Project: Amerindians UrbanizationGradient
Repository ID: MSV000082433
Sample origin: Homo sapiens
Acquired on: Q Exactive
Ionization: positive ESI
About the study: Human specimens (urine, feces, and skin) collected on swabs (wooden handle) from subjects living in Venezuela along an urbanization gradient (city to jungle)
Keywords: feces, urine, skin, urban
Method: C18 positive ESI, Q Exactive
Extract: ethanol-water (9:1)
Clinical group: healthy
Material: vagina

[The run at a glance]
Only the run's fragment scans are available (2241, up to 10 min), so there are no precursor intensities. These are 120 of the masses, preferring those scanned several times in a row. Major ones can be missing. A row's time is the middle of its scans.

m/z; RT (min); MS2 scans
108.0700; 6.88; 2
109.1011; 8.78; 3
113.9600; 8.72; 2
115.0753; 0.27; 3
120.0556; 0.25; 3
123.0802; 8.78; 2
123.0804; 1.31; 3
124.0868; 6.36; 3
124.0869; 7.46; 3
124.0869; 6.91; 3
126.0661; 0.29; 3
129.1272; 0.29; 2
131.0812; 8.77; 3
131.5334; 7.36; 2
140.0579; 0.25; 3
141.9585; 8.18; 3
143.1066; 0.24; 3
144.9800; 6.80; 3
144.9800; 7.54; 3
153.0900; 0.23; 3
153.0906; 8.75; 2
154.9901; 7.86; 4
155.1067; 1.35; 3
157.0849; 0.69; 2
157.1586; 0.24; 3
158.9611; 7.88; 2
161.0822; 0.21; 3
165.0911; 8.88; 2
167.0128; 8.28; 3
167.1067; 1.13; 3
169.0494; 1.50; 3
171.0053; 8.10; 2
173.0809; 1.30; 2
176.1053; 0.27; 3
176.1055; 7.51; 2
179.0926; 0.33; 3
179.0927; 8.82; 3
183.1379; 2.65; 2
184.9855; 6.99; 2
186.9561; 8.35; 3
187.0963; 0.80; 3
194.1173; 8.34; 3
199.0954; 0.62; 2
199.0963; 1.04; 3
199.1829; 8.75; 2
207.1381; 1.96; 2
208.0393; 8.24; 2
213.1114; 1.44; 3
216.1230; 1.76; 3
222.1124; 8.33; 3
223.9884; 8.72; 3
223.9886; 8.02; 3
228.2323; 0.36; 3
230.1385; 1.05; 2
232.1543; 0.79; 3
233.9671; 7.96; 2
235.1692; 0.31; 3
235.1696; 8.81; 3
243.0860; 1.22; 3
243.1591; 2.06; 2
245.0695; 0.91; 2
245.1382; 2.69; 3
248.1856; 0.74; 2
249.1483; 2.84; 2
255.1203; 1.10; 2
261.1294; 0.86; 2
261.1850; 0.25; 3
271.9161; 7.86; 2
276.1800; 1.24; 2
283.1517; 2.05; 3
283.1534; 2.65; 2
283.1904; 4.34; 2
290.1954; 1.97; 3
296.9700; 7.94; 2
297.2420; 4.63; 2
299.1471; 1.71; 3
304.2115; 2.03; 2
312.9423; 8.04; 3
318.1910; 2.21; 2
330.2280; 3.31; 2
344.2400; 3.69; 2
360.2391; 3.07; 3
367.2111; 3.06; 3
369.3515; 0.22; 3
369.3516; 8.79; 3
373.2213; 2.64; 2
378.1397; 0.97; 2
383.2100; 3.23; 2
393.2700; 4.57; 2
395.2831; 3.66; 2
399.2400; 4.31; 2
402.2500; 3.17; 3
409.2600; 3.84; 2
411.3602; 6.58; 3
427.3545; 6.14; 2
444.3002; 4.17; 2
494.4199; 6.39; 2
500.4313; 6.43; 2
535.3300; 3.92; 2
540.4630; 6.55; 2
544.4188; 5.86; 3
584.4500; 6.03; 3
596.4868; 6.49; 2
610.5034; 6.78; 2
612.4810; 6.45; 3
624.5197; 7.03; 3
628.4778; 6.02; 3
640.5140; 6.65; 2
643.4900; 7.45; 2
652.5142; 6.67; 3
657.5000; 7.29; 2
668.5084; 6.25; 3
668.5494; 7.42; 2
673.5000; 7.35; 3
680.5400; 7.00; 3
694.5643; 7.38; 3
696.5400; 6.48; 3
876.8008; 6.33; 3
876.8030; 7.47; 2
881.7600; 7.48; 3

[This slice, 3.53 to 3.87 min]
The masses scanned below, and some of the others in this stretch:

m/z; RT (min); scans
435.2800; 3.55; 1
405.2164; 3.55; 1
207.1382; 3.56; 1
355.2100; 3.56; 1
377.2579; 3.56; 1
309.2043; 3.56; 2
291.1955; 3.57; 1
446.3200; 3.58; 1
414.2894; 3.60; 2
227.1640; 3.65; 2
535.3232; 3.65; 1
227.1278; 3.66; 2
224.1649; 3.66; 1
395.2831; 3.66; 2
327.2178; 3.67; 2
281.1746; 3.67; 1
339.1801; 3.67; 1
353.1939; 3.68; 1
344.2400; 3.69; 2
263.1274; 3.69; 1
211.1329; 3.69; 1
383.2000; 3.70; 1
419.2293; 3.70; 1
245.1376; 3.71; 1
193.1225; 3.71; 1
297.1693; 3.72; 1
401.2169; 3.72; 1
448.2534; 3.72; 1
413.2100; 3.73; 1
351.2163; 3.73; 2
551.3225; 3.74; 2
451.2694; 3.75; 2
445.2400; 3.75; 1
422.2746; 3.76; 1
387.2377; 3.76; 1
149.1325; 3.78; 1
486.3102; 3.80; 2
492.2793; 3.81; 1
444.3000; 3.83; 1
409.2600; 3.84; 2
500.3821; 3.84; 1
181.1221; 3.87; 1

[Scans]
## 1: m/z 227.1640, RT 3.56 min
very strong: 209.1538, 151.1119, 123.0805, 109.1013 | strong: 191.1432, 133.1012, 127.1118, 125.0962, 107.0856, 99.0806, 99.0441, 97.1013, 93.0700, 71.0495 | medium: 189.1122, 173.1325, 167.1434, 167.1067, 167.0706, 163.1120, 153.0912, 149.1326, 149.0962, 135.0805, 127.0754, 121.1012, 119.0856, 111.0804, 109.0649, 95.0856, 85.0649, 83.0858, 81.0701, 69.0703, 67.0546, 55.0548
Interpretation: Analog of 7-methylidene-10-oxo-4-propan-2-ylundec-5-enoic acid (C=C(C=CC(CCC(=O)O)C(C)C)CCC(C)=O); mass difference -26.0157, -C2H2. 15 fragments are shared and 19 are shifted. Likely C13H22O3, observed as [M+H]+. The formula is firmer than the structure.
Annotated peaks: m/z 55.0548 C4H7+; m/z 67.0546 C5H7+; m/z 69.0703 C5H9+; m/z 71.0495 C4H7O+; m/z 81.0701 C6H9+; m/z 83.0858 C6H11+; m/z 85.0649 C5H9O+; m/z 93.0700 C7H9+; m/z 95.0856 C7H11+; m/z 99.0441 C5H7O2+; m/z 107.0856 C8H11+; m/z 109.0649 C7H9O+; m/z 109.1013 C8H13+; m/z 111.0804 C7H11O+; m/z 119.0856 C9H11+; m/z 127.0754 C7H11O2+; m/z 127.1118 C8H15O+; m/z 149.1326 C11H17+; m/z 151.1119 C10H15O+; m/z 153.0912 C9H13O2+; m/z 163.1120 C11H15O+; m/z 167.1434 C11H19O+; m/z 173.1325 C13H17+; m/z 191.1432 C13H19O+; m/z 209.1538 C13H21O2+

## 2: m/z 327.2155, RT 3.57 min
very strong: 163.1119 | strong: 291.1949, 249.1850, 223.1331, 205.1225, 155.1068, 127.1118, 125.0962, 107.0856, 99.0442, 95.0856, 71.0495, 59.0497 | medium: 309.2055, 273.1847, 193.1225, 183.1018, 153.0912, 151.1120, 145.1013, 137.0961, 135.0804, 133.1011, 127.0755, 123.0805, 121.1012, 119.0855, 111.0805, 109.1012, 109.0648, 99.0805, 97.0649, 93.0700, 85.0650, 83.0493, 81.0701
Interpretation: Composition C18H31O5+; not identified further.
Annotated peaks: m/z 59.0497 C3H7O+; m/z 71.0495 C4H7O+; m/z 81.0701 C6H9+; m/z 83.0493 C5H7O+; m/z 85.0650 C5H9O+; m/z 93.0700 C7H9+; m/z 95.0856 C7H11+; m/z 97.0649 C6H9O+; m/z 99.0442 C5H7O2+; m/z 99.0805 C6H11O+; m/z 107.0856 C8H11+; m/z 109.0648 C7H9O+; m/z 109.1012 C8H13+; m/z 111.0805 C7H11O+; m/z 119.0855 C9H11+; m/z 127.0755 C7H11O2+; m/z 127.1118 C8H15O+; m/z 137.0961 C9H13O+; m/z 145.1013 C11H13+; m/z 151.1120 C10H15O+; m/z 153.0912 C9H13O2+; m/z 155.1068 C9H15O2+; m/z 163.1119 C11H15O+; m/z 183.1018 C10H15O3+; m/z 193.1225 C12H17O2+; m/z 223.1331 C13H19O3+; m/z 249.1850 C16H25O2+; m/z 273.1847 C18H25O2+; m/z 291.1949 C18H27O3+; m/z 309.2055 C18H29O4+

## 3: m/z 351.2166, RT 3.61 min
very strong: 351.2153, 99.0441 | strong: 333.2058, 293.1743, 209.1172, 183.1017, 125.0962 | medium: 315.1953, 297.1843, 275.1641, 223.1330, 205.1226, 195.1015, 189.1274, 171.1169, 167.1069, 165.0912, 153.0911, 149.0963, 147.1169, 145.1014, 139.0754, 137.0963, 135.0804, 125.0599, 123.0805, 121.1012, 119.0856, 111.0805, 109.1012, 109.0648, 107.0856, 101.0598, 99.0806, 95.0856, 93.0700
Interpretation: Composition C20H31O5+; not identified further.
Annotated peaks: m/z 93.0700 C7H9+; m/z 95.0856 C7H11+; m/z 99.0441 C5H7O2+; m/z 99.0806 C6H11O+; m/z 101.0598 C5H9O2+; m/z 107.0856 C8H11+; m/z 109.0648 C7H9O+; m/z 109.1012 C8H13+; m/z 111.0805 C7H11O+; m/z 119.0856 C9H11+; m/z 125.0599 C7H9O2+; m/z 137.0963 C9H13O+; m/z 139.0754 C8H11O2+; m/z 145.1014 C11H13+; m/z 147.1169 C11H15+; m/z 153.0911 C9H13O2+; m/z 165.0912 C10H13O2+; m/z 167.1069 C10H15O2+; m/z 171.1169 C13H15+; m/z 183.1017 C10H15O3+; m/z 189.1274 C13H17O+; m/z 195.1015 C11H15O3+; m/z 205.1226 C13H17O2+; m/z 209.1172 C12H17O3+; m/z 223.1330 C13H19O3+; m/z 275.1641 C17H23O3+; m/z 293.1743 C17H25O4+; m/z 297.1843 C20H25O2+; m/z 315.1953 C20H27O3+; m/z 333.2058 C20H29O4+; m/z 351.2153 C20H31O5+ precursor

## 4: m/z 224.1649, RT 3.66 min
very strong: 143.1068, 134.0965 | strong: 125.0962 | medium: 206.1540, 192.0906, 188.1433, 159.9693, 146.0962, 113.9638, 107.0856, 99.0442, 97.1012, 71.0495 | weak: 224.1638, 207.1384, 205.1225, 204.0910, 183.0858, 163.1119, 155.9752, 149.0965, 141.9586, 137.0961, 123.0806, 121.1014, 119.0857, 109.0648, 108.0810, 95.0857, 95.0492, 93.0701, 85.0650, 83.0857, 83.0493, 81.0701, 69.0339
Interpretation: Composition C13H22NO2+; not identified further.
Annotated peaks: m/z 69.0339 C4H5O+; m/z 71.0495 C4H7O+; m/z 81.0701 C6H9+; m/z 83.0493 C5H7O+; m/z 83.0857 C6H11+; m/z 85.0650 C5H9O+; m/z 93.0701 C7H9+; m/z 95.0492 C6H7O+; m/z 95.0857 C7H11+; m/z 97.1012 C7H13+; m/z 99.0442 C5H7O2+; m/z 107.0856 C8H11+; m/z 108.0810 C7H10N+; m/z 109.0648 C7H9O+; m/z 119.0857 C9H11+; m/z 134.0965 C9H12N+; m/z 137.0961 C9H13O+; m/z 143.1068 C8H15O2+; m/z 146.0962 C10H12N+; m/z 163.1119 C11H15O+; m/z 188.1433 C13H18N+; m/z 206.1540 C13H20NO+; m/z 207.1384 C13H19O2+; m/z 224.1638 C13H22NO2+ precursor

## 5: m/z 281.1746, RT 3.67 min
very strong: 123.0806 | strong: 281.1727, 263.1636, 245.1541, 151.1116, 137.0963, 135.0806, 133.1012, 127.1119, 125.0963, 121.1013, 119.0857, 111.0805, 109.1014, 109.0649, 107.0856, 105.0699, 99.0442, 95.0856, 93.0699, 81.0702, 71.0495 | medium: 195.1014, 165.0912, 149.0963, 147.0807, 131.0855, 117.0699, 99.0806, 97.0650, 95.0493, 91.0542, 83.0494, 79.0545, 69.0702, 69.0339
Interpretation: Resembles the [M+H]+ spectrum of Jasmonic acid (CCC=CCC1C(=O)CCC1CC(=O)O, m/z 211.1329); the precursor differs by +C4H6O. 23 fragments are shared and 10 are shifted. Formula C16H24O4, [M+H]+. Treat the relationship as a lead only.
Annotated peaks: m/z 69.0339 C4H5O+; m/z 69.0702 C5H9+; m/z 71.0495 C4H7O+; m/z 79.0545 C6H7+; m/z 81.0702 C6H9+; m/z 83.0494 C5H7O+; m/z 91.0542 C7H7+; m/z 93.0699 C7H9+; m/z 95.0493 C6H7O+; m/z 95.0856 C7H11+; m/z 97.0650 C6H9O+; m/z 99.0442 C5H7O2+; m/z 105.0699 C8H9+; m/z 107.0856 C8H11+; m/z 109.0649 C7H9O+; m/z 109.1014 C8H13+; m/z 111.0805 C7H11O+; m/z 117.0699 C9H9+; m/z 119.0857 C9H11+; m/z 127.1119 C8H15O+; m/z 131.0855 C10H11+; m/z 137.0963 C9H13O+; m/z 147.0807 C10H11O+; m/z 151.1116 C10H15O+; m/z 165.0912 C10H13O2+; m/z 281.1727 C16H25O4+ precursor

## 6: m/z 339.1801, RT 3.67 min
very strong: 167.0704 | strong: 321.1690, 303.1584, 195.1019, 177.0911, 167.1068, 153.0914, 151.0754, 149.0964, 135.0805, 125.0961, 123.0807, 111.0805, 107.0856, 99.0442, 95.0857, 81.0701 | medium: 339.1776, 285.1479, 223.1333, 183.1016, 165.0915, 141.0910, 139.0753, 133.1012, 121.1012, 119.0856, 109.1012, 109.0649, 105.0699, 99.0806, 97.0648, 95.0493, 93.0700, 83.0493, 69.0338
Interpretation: Composition C18H27O6+; not identified further.
Annotated peaks: m/z 69.0338 C4H5O+; m/z 81.0701 C6H9+; m/z 83.0493 C5H7O+; m/z 93.0700 C7H9+; m/z 95.0493 C6H7O+; m/z 95.0857 C7H11+; m/z 97.0648 C6H9O+; m/z 99.0442 C5H7O2+; m/z 99.0806 C6H11O+; m/z 105.0699 C8H9+; m/z 107.0856 C8H11+; m/z 109.0649 C7H9O+; m/z 109.1012 C8H13+; m/z 111.0805 C7H11O+; m/z 119.0856 C9H11+; m/z 139.0753 C8H11O2+; m/z 141.0910 C8H13O2+; m/z 151.0754 C9H11O2+; m/z 153.0914 C9H13O2+; m/z 165.0915 C10H13O2+; m/z 167.0704 C9H11O3+; m/z 167.1068 C10H15O2+; m/z 177.0911 C11H13O2+; m/z 183.1016 C10H15O3+; m/z 195.1019 C11H15O3+; m/z 223.1333 C13H19O3+; m/z 285.1479 C18H21O3+; m/z 303.1584 C18H23O4+; m/z 321.1690 C18H25O5+; m/z 339.1776 C18H27O6+ precursor

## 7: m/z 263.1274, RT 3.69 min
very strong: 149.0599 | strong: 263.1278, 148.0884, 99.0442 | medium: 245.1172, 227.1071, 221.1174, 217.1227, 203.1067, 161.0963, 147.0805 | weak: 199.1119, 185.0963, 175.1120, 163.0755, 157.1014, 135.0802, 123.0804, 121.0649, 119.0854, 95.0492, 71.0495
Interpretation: Composition C15H19O4+; not identified further.
Annotated peaks: m/z 71.0495 C4H7O+; m/z 95.0492 C6H7O+; m/z 99.0442 C5H7O2+; m/z 119.0854 C9H11+; m/z 121.0649 C8H9O+; m/z 147.0805 C10H11O+; m/z 148.0884 C10H12O+•; m/z 149.0599 C9H9O2+; m/z 157.1014 C12H13+; m/z 161.0963 C11H13O+; m/z 163.0755 C10H11O2+; m/z 175.1120 C12H15O+; m/z 185.0963 C13H13O+; m/z 199.1119 C14H15O+; m/z 203.1067 C13H15O2+; m/z 217.1227 C14H17O2+; m/z 221.1174 C13H17O3+; m/z 227.1071 C15H15O2+; m/z 245.1172 C15H17O3+; m/z 263.1278 C15H19O4+ precursor

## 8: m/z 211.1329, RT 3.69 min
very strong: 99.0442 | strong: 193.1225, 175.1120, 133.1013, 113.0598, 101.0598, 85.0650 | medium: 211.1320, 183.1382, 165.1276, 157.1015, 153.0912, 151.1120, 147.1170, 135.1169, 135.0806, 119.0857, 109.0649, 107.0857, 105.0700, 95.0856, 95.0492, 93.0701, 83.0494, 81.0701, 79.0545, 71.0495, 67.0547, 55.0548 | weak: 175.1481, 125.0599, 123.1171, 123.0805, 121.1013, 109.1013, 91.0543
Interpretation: Composition C12H19O3+; not identified further.
Annotated peaks: m/z 55.0548 C4H7+; m/z 67.0547 C5H7+; m/z 71.0495 C4H7O+; m/z 79.0545 C6H7+; m/z 81.0701 C6H9+; m/z 83.0494 C5H7O+; m/z 85.0650 C5H9O+; m/z 91.0543 C7H7+; m/z 93.0701 C7H9+; m/z 95.0492 C6H7O+; m/z 95.0856 C7H11+; m/z 99.0442 C5H7O2+; m/z 101.0598 C5H9O2+; m/z 105.0700 C8H9+; m/z 107.0857 C8H11+; m/z 109.0649 C7H9O+; m/z 109.1013 C8H13+; m/z 113.0598 C6H9O2+; m/z 119.0857 C9H11+; m/z 123.1171 C9H15+; m/z 125.0599 C7H9O2+; m/z 135.1169 C10H15+; m/z 147.1170 C11H15+; m/z 151.1120 C10H15O+; m/z 153.0912 C9H13O2+; m/z 157.1015 C12H13+; m/z 165.1276 C11H17O+; m/z 175.1120 C12H15O+; m/z 183.1382 C11H19O2+; m/z 193.1225 C12H17O2+; m/z 211.1320 C12H19O3+ precursor

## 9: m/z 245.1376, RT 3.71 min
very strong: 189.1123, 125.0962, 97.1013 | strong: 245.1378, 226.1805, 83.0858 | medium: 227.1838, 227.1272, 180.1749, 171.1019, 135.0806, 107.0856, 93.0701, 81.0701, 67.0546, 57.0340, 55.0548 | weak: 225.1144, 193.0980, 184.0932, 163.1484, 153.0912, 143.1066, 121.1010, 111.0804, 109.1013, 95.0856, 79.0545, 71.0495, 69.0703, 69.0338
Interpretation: Composition C12H21O5+; not identified further.
Annotated peaks: m/z 55.0548 C4H7+; m/z 57.0340 C3H5O+; m/z 67.0546 C5H7+; m/z 69.0338 C4H5O+; m/z 69.0703 C5H9+; m/z 71.0495 C4H7O+; m/z 79.0545 C6H7+; m/z 81.0701 C6H9+; m/z 83.0858 C6H11+; m/z 93.0701 C7H9+; m/z 95.0856 C7H11+; m/z 97.1013 C7H13+; m/z 107.0856 C8H11+; m/z 109.1013 C8H13+; m/z 111.0804 C7H11O+; m/z 143.1066 C8H15O2+; m/z 153.0912 C9H13O2+; m/z 171.1019 C9H15O3+; m/z 189.1123 C9H17O4+; m/z 227.1272 C12H19O4+; m/z 245.1378 C12H21O5+ precursor

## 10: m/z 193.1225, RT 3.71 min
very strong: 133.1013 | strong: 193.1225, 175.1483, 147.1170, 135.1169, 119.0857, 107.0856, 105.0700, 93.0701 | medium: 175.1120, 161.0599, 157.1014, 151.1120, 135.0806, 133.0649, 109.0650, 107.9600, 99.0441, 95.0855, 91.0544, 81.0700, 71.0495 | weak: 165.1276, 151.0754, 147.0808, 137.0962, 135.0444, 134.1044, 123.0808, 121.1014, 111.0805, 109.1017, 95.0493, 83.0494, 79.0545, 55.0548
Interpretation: Composition C12H17O2+; not identified further.
Annotated peaks: m/z 55.0548 C4H7+; m/z 71.0495 C4H7O+; m/z 79.0545 C6H7+; m/z 81.0700 C6H9+; m/z 83.0494 C5H7O+; m/z 91.0544 C7H7+; m/z 93.0701 C7H9+; m/z 95.0493 C6H7O+; m/z 95.0855 C7H11+; m/z 99.0441 C5H7O2+; m/z 105.0700 C8H9+; m/z 107.0856 C8H11+; m/z 109.0650 C7H9O+; m/z 109.1017 C8H13+; m/z 111.0805 C7H11O+; m/z 119.0857 C9H11+; m/z 133.0649 C9H9O+; m/z 135.0444 C8H7O2+; m/z 135.1169 C10H15+; m/z 137.0962 C9H13O+; m/z 147.0808 C10H11O+; m/z 147.1170 C11H15+; m/z 151.0754 C9H11O2+; m/z 151.1120 C10H15O+; m/z 157.1014 C12H13+; m/z 165.1276 C11H17O+; m/z 175.1120 C12H15O+; m/z 193.1225 C12H17O2+ precursor

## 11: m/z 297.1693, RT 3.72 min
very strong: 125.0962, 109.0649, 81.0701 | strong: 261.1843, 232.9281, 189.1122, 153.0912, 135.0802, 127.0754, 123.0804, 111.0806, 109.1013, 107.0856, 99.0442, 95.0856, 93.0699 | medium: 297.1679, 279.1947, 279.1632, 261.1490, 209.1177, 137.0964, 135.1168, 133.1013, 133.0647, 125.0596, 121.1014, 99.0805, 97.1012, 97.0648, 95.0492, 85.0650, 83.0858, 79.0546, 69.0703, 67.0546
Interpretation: Composition C16H25O5+; not identified further. This ion alone may not settle the call.
Annotated peaks: m/z 67.0546 C5H7+; m/z 69.0703 C5H9+; m/z 79.0546 C6H7+; m/z 81.0701 C6H9+; m/z 83.0858 C6H11+; m/z 85.0650 C5H9O+; m/z 93.0699 C7H9+; m/z 95.0492 C6H7O+; m/z 95.0856 C7H11+; m/z 97.0648 C6H9O+; m/z 97.1012 C7H13+; m/z 99.0442 C5H7O2+; m/z 99.0805 C6H11O+; m/z 107.0856 C8H11+; m/z 109.0649 C7H9O+; m/z 109.1013 C8H13+; m/z 111.0806 C7H11O+; m/z 125.0596 C7H9O2+; m/z 127.0754 C7H11O2+; m/z 133.0647 C9H9O+; m/z 135.1168 C10H15+; m/z 137.0964 C9H13O+; m/z 153.0912 C9H13O2+; m/z 189.1122 C9H17O4+; m/z 209.1177 C12H17O3+; m/z 261.1490 C16H21O3+; m/z 297.1679 C16H25O5+ precursor

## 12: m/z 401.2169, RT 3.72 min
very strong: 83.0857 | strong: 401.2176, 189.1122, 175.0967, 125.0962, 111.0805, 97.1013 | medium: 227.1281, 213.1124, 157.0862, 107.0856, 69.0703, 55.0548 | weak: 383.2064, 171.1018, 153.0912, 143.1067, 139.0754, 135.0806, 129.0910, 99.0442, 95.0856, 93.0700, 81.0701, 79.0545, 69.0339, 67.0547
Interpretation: Tentative composition C20H33O8+.
Annotated peaks: m/z 55.0548 C4H7+; m/z 67.0547 C5H7+; m/z 69.0339 C4H5O+; m/z 69.0703 C5H9+; m/z 79.0545 C6H7+; m/z 81.0701 C6H9+; m/z 83.0857 C6H11+; m/z 93.0700 C7H9+; m/z 95.0856 C7H11+; m/z 97.1013 C7H13+; m/z 99.0442 C5H7O2+; m/z 107.0856 C8H11+; m/z 111.0805 C7H11O+; m/z 129.0910 C7H13O2+; m/z 139.0754 C8H11O2+; m/z 143.1067 C8H15O2+; m/z 153.0912 C9H13O2+; m/z 157.0862 C8H13O3+; m/z 171.1018 C9H15O3+; m/z 175.0967 C8H15O4+; m/z 189.1122 C9H17O4+; m/z 213.1124 C11H17O4+; m/z 227.1281 C12H19O4+; m/z 383.2064 C20H31O7+; m/z 401.2176 C20H33O8+ precursor

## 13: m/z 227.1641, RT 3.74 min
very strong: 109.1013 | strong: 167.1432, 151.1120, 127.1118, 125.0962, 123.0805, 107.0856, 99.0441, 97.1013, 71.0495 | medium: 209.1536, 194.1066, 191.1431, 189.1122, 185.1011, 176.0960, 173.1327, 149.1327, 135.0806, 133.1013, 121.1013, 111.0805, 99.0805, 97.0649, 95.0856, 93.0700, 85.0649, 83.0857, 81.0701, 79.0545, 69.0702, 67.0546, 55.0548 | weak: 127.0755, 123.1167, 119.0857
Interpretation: Composition C13H23O3+; not identified further.
Annotated peaks: m/z 55.0548 C4H7+; m/z 67.0546 C5H7+; m/z 69.0702 C5H9+; m/z 71.0495 C4H7O+; m/z 79.0545 C6H7+; m/z 81.0701 C6H9+; m/z 83.0857 C6H11+; m/z 85.0649 C5H9O+; m/z 93.0700 C7H9+; m/z 95.0856 C7H11+; m/z 97.0649 C6H9O+; m/z 97.1013 C7H13+; m/z 99.0441 C5H7O2+; m/z 99.0805 C6H11O+; m/z 107.0856 C8H11+; m/z 109.1013 C8H13+; m/z 111.0805 C7H11O+; m/z 119.0857 C9H11+; m/z 123.1167 C9H15+; m/z 127.0755 C7H11O2+; m/z 127.1118 C8H15O+; m/z 149.1327 C11H17+; m/z 151.1120 C10H15O+; m/z 167.1432 C11H19O+; m/z 173.1327 C13H17+; m/z 191.1431 C13H19O+; m/z 209.1536 C13H21O2+

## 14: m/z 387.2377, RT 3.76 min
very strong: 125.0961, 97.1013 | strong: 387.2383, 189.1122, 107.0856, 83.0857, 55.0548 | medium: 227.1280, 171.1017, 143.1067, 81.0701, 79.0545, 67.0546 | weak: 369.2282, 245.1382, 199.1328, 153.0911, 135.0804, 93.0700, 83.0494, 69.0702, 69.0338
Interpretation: Composition C20H35O7+; not identified further.
Annotated peaks: m/z 55.0548 C4H7+; m/z 67.0546 C5H7+; m/z 69.0338 C4H5O+; m/z 69.0702 C5H9+; m/z 79.0545 C6H7+; m/z 81.0701 C6H9+; m/z 83.0494 C5H7O+; m/z 83.0857 C6H11+; m/z 93.0700 C7H9+; m/z 97.1013 C7H13+; m/z 107.0856 C8H11+; m/z 143.1067 C8H15O2+; m/z 153.0911 C9H13O2+; m/z 171.1017 C9H15O3+; m/z 189.1122 C9H17O4+; m/z 199.1328 C11H19O3+; m/z 227.1280 C12H19O4+; m/z 245.1382 C12H21O5+; m/z 369.2282 C20H33O6+; m/z 387.2383 C20H35O7+ precursor

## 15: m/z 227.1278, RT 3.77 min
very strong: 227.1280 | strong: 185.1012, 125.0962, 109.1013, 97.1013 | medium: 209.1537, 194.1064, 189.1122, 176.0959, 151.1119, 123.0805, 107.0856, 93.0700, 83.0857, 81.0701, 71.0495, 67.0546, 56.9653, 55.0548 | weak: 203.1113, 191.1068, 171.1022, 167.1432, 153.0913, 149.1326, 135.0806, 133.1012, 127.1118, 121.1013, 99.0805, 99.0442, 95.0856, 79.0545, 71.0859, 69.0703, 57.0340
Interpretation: Composition C12H19O4+; not identified further. May be an in-source fragment.
Annotated peaks: m/z 55.0548 C4H7+; m/z 57.0340 C3H5O+; m/z 67.0546 C5H7+; m/z 69.0703 C5H9+; m/z 71.0495 C4H7O+; m/z 71.0859 C5H11+; m/z 79.0545 C6H7+; m/z 81.0701 C6H9+; m/z 83.0857 C6H11+; m/z 93.0700 C7H9+; m/z 95.0856 C7H11+; m/z 97.1013 C7H13+; m/z 99.0442 C5H7O2+; m/z 99.0805 C6H11O+; m/z 107.0856 C8H11+; m/z 109.1013 C8H13+; m/z 127.1118 C8H15O+; m/z 149.1326 C11H17+; m/z 151.1119 C10H15O+; m/z 153.0913 C9H13O2+; m/z 171.1022 C9H15O3+; m/z 189.1122 C9H17O4+; m/z 191.1068 C12H15O2+; m/z 227.1280 C12H19O4+ precursor

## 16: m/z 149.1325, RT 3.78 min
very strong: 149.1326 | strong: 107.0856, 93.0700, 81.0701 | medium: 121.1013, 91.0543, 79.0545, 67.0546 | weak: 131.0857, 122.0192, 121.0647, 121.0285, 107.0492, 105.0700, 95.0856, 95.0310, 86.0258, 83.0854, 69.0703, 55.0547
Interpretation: Composition C11H17+; not identified further.
Annotated peaks: m/z 55.0547 C4H7+; m/z 67.0546 C5H7+; m/z 69.0703 C5H9+; m/z 79.0545 C6H7+; m/z 81.0701 C6H9+; m/z 83.0854 C6H11+; m/z 91.0543 C7H7+; m/z 93.0700 C7H9+; m/z 95.0856 C7H11+; m/z 105.0700 C8H9+; m/z 107.0856 C8H11+; m/z 149.1326 C11H17+ precursor

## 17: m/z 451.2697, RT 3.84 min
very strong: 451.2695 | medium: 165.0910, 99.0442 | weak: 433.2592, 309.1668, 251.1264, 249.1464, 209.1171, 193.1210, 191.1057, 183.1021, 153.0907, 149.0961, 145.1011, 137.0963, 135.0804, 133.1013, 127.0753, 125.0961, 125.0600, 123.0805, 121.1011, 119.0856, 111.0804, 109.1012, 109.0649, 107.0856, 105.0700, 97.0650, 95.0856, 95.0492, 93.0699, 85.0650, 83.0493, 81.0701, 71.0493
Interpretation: Neutral losses: H2O to 433.2592. Formula candidates: C25H39O7+, score 0.59; C26H35N4O3+, score 0.40. Assuming C25H39O7+: assigned ions: 433.2592 C25H37O6+, 209.1171 C12H17O3+, 183.1021 C10H15O3+, 165.0910 C10H13O2+, 153.0907 C9H13O2+, 145.1011 C11H13+, 137.0963 C9H13O+, 127.0753 C7H11O2+, 125.0600 C7H9O2+, 119.0856 C9H11+, 111.0804 C7H11O+, 109.1012 C8H13+, 109.0649 C7H9O+, 107.0856 C8H11+, 105.0700 C8H9+, 99.0442 C5H7O2+, 97.0650 C6H9O+, 95.0856 C7H11+, 95.0492 C6H7O+, 93.0699 C7H9+, 85.0650 C5H9O+, 83.0493 C5H7O+, 81.0701 C6H9+, 71.0493 C4H7O+. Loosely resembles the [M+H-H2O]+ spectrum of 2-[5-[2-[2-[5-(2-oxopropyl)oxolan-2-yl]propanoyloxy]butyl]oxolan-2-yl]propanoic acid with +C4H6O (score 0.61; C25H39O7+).

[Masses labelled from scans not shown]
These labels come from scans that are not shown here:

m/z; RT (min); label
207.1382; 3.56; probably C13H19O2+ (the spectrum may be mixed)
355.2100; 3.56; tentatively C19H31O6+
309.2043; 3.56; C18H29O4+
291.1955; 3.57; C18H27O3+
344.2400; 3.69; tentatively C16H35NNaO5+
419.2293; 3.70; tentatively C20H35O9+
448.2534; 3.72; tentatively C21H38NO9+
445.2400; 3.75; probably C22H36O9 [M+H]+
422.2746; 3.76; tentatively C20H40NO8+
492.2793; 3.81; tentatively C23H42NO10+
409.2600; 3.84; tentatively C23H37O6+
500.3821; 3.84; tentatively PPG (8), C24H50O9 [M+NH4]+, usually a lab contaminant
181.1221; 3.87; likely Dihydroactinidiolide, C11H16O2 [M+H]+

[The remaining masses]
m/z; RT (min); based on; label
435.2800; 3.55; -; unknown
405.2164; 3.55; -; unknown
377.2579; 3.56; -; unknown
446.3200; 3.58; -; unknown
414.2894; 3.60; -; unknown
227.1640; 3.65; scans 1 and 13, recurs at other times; probably C13H22O3 [M+H]+ (perhaps background, or a peak's tail)
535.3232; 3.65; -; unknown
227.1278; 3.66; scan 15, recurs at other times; C12H19O4+ (perhaps background, or a peak's tail)
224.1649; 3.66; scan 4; C13H22NO2+
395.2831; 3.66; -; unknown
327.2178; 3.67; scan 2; C18H31O5+
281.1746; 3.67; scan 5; probably C16H24O4 [M+H]+
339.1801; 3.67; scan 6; C18H27O6+
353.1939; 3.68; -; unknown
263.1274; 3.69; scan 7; C15H19O4+
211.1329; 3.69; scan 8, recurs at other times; C12H19O3+ (perhaps background, or a peak's tail)
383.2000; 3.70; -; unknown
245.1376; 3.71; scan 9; C12H21O5+
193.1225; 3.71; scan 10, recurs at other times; C12H17O2+ (perhaps background, or a peak's tail)
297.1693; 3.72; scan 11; probably C16H25O5+
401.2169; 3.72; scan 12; tentatively C20H33O8+
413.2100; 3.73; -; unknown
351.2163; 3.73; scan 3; C20H31O5+
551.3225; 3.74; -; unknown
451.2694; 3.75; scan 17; unknown
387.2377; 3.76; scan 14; C20H35O7+
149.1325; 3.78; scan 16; C11H17+
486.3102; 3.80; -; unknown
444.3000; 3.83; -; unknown